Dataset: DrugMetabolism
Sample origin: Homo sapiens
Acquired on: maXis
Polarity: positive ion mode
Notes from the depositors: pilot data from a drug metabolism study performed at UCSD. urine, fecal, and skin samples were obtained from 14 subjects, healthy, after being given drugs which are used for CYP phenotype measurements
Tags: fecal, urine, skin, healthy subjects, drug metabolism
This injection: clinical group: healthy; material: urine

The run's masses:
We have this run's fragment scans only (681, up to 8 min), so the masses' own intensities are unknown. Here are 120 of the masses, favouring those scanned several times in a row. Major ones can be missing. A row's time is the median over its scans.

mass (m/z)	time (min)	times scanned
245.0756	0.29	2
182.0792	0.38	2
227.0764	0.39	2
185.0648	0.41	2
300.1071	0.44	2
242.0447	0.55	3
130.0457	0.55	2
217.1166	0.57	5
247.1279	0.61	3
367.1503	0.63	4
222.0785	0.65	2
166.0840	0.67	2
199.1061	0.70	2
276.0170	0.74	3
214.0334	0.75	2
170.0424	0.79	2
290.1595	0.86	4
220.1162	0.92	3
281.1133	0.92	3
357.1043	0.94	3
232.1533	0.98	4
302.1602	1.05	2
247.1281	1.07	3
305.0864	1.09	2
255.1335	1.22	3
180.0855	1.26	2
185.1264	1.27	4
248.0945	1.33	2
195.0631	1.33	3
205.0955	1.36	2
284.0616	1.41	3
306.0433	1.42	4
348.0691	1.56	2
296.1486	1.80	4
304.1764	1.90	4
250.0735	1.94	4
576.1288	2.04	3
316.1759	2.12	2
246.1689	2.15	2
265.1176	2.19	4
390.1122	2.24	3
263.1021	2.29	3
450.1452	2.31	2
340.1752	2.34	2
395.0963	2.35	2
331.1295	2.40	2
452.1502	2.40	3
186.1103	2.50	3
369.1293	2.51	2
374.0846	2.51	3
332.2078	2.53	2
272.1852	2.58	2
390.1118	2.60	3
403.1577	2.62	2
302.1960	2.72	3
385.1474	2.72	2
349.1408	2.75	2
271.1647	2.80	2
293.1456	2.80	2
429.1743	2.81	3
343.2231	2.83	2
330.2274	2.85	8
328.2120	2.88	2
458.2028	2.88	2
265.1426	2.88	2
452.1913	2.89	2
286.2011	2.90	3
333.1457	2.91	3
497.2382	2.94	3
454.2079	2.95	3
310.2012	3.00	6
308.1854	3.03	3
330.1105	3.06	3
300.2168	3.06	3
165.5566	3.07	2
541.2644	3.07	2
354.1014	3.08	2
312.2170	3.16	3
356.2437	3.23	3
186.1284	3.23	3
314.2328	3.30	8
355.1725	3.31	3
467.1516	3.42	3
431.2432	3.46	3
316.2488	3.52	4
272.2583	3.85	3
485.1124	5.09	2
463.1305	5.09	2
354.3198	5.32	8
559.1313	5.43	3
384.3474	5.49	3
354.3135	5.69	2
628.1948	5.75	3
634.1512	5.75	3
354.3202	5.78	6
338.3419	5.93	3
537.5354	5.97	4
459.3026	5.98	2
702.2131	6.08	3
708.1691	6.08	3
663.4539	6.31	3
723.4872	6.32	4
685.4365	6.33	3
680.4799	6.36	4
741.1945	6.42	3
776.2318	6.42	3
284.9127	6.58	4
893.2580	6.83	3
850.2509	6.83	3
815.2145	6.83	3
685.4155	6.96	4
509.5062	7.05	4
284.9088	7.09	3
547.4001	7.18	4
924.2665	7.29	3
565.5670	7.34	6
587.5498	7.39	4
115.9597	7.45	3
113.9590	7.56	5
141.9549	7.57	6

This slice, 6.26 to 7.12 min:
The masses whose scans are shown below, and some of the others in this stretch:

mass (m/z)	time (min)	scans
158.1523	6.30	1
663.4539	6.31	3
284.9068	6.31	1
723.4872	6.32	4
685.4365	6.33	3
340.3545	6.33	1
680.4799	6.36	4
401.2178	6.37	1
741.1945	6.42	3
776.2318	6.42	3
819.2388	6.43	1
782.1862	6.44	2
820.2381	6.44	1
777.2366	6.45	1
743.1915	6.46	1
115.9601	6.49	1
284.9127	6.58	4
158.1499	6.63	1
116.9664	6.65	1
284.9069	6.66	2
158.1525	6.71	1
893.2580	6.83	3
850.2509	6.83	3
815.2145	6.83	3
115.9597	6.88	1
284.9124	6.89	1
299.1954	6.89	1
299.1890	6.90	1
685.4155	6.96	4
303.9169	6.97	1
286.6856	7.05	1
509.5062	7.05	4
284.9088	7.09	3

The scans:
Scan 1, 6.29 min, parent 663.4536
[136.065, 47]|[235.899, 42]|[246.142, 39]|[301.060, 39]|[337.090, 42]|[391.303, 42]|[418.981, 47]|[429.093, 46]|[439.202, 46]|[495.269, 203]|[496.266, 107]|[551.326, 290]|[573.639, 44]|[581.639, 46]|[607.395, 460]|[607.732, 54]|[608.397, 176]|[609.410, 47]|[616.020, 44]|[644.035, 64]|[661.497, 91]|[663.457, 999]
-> Composition C42H64O4P+; not identified further.

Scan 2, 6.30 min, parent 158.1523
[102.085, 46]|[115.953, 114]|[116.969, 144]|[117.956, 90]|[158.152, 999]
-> Likely inorganic or metal-containing ion. A better scan would help confirm this.

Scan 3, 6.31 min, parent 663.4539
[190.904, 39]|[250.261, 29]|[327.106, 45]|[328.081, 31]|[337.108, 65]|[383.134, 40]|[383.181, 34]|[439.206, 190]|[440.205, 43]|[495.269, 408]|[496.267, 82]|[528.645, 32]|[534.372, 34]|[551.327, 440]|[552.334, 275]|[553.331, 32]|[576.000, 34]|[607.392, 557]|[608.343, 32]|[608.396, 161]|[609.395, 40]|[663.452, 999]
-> C42H63O4P, [M+H]+: Tris(2,4-di-tert-butylphenyl)phosphate or an isomer (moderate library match). CC(C)(C)c1ccc(OP(=O)(Oc2ccc(C(C)(C)C)cc2C(C)(C)C)Oc2ccc(C(C)(C)C)cc2C(C)(C)C)c(C(C)(C)C)c1. (Organic phosphoric acids and derivatives).
Peaks:
  663.452 = C42H64O4P+ precursor
  607.392 = C38H56O4P+ (loss of C4H8)
  551.327 = C34H48O4P+
  495.269 = C30H40O4P+
  439.206 = C26H32O4P+

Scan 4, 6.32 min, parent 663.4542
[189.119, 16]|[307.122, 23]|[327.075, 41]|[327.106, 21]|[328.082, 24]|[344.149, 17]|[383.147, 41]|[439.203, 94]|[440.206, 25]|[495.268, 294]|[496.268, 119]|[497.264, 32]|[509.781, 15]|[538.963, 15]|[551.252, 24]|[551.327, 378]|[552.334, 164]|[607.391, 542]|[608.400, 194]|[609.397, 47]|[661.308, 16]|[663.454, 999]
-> C42H63O4P, seen as [M+H]+. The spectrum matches Tris(2,4-di-tert-butylphenyl)phosphate, CC(C)(C)c1ccc(OP(=O)(Oc2ccc(C(C)(C)C)cc2C(C)(C)C)Oc2ccc(C(C)(C)C)cc2C(C)(C)C)c(C(C)(C)C)c1 (MSI level 2). Class: Organic acids and derivatives / Organic phosphoric acids and derivatives.
Peaks:
  663.454 = C42H64O4P+ precursor
  607.391 = C38H56O4P+ (loss of C4H8)
  551.327 = C34H48O4P+
  495.268 = C30H40O4P+
  439.203 = C26H32O4P+
  327.075 = C18H16O4P+

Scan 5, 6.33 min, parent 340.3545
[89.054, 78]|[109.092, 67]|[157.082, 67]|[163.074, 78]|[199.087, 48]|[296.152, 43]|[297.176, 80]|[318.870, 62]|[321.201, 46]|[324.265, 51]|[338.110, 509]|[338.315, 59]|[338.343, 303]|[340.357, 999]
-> Ion formula probably C22H46NO+. A better scan would help confirm this.

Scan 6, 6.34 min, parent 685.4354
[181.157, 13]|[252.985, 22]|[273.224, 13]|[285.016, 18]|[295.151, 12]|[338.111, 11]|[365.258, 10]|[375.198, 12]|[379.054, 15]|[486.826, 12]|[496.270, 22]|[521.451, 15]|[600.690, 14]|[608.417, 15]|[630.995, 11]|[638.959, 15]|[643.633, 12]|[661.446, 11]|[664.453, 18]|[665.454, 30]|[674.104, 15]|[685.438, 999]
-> Comes out with scan 4, and the two masses fit one molecule, C42H63O4P, as [M+H]+ there and [M+Na]+ here. So this ion is probably C42H63NaO4P+.

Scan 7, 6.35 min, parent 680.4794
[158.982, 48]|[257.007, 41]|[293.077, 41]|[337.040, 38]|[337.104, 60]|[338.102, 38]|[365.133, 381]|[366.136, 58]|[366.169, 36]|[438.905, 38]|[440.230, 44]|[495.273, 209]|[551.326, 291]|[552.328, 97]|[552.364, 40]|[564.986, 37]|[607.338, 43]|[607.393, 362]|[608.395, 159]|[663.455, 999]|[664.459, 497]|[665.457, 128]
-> Appears at about the same time as scan 4, and the two masses fit one molecule, C42H63O4P, as [M+H]+ there and [M+NH4]+ here. [M+NH4]+ of C42H63O4P; best candidate, uncertain: Tris(2,4-di-tert-butylphenyl)phosphate, CC(C)(C)c1ccc(OP(=O)(Oc2ccc(C(C)(C)C)cc2C(C)(C)C)Oc2ccc(C(C)(C)C)cc2C(C)(C)C)c(C(C)(C)C)c1.
Possible structures for C42H63O4P [M+NH4]+ (probability):
  Tris(2,4-di-tert-butylphenyl)phosphate, CC(C)(C)c1ccc(OP(=O)(Oc2ccc(C(C)(C)C)cc2C(C)(C)C)Oc2ccc(C(C)(C)C)cc2C(C)(C)C)c(C(C)(C)C)c1: 0.62
  not listed: 0.38
Peaks:
  663.455 = C42H64O4P+ (loss of NH3)
  607.393 = C38H56O4P+ (loss of C4H11N)
  551.326 = C34H48O4P+
  440.230 = C26H35NO3P+
  158.982 = C5H4O4P+

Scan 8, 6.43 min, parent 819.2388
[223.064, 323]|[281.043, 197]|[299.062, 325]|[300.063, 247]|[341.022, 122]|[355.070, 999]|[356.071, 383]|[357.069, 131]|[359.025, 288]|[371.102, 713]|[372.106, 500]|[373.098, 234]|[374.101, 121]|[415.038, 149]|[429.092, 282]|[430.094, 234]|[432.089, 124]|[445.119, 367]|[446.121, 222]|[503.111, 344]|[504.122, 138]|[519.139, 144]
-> Likely siloxane background ion. A better scan would help confirm this.

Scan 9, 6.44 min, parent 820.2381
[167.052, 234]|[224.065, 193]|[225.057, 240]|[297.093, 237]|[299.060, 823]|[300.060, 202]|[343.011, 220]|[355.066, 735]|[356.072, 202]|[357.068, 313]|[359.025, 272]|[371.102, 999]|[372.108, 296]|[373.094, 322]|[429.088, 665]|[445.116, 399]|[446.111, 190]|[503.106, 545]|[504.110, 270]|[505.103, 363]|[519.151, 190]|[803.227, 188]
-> Unassigned.

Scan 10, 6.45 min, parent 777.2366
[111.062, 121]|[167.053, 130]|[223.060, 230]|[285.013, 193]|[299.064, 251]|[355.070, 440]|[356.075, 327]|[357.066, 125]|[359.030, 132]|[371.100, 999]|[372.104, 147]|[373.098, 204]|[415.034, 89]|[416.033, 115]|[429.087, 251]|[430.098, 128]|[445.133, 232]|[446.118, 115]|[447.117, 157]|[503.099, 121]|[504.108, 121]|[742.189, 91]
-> Likely siloxane background ion. A better scan would help confirm this.

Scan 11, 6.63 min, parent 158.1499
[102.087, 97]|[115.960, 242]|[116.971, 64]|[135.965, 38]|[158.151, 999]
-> Likely inorganic or metal-containing ion. A better scan would help confirm this.

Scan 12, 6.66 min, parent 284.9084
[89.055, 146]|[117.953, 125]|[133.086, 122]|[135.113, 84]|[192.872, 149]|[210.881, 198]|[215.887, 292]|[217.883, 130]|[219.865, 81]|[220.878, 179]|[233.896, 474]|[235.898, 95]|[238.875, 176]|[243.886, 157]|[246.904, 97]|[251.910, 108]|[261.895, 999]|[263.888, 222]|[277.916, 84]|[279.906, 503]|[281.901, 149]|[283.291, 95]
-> Likely inorganic or metal-containing ion. A better scan would help confirm this.

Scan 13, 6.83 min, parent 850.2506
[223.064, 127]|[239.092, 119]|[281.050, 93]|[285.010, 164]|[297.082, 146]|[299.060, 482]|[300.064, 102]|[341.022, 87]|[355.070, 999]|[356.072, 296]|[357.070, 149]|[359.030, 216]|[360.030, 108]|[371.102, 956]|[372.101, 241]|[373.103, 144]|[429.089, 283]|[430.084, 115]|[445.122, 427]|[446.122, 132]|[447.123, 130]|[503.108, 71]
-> Likely siloxane background ion.

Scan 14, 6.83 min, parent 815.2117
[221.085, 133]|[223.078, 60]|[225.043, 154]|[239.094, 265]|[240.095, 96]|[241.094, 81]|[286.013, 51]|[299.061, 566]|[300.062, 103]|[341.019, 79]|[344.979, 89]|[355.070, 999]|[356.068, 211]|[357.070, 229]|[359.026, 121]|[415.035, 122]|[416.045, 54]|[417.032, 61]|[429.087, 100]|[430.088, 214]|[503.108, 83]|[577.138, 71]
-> Likely siloxane background ion.

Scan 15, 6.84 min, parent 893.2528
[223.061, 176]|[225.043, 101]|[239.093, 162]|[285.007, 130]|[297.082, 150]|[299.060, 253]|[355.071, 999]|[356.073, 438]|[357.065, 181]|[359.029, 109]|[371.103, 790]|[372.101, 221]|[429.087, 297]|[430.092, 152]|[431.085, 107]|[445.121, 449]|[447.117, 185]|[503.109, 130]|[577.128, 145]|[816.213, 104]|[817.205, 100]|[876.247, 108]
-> Likely siloxane background ion. A better scan would help confirm this.

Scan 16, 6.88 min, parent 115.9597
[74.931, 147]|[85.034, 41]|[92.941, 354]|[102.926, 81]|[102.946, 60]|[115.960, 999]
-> Likely inorganic or metal-containing ion. A better scan would help confirm this.

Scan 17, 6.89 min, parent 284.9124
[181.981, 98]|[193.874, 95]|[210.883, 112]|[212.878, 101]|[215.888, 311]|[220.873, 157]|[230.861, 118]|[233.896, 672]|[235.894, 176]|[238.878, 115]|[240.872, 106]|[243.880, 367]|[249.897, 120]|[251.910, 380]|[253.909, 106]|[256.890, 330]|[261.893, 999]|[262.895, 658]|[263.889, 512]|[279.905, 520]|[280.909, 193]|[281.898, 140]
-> Likely inorganic or metal-containing ion.

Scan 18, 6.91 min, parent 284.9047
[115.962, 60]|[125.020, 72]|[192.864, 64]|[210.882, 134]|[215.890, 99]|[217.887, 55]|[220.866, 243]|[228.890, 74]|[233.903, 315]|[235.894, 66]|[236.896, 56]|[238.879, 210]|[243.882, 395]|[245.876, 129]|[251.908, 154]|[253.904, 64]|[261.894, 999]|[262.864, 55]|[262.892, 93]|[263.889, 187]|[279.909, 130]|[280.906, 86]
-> Likely inorganic or metal-containing ion.

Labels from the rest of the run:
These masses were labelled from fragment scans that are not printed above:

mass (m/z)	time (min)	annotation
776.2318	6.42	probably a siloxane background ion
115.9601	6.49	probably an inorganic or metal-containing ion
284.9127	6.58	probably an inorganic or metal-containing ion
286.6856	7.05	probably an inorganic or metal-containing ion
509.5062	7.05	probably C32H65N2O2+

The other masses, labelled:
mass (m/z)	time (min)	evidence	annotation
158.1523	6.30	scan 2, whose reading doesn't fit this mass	unassigned
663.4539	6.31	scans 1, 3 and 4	putatively Tris(2,4-di-tert-butylphenyl)phosphate, C42H63O4P [M+H]+, usually a lab contaminant
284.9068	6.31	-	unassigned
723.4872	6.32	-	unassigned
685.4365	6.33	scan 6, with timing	probably [M+Na]+ of the molecule that gives 663.4539 (putatively Tris(2,4-di-tert-butylphenyl)phosphate), usually a lab contaminant
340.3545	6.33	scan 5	tentatively C22H46NO+
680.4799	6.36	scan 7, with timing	probably [M+NH4]+ of the molecule that gives 663.4539 (putatively Tris(2,4-di-tert-butylphenyl)phosphate), usually a lab contaminant
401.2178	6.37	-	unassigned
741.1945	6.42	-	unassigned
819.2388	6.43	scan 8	probably a siloxane background ion
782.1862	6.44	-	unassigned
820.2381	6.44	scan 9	unassigned
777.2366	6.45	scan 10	probably a siloxane background ion
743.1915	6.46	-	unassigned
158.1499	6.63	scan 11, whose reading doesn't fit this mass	unassigned
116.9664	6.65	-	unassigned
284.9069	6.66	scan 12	probably an inorganic or metal-containing ion
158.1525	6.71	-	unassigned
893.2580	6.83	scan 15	probably a siloxane background ion
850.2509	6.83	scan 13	probably a siloxane background ion
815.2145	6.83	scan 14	probably a siloxane background ion
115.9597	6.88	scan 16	probably an inorganic or metal-containing ion
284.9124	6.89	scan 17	probably an inorganic or metal-containing ion
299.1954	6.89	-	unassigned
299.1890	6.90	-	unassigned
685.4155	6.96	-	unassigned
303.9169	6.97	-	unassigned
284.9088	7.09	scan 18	probably an inorganic or metal-containing ion

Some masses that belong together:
- At 6.31 min, 3 masses probably come from one molecule, putatively Tris(2,4-di-tert-butylphenyl)phosphate (C42H63O4P), usually a lab contaminant: 663.4539 [M+H]+, 685.4365 [M+Na]+ and 680.4799 [M+NH4]+.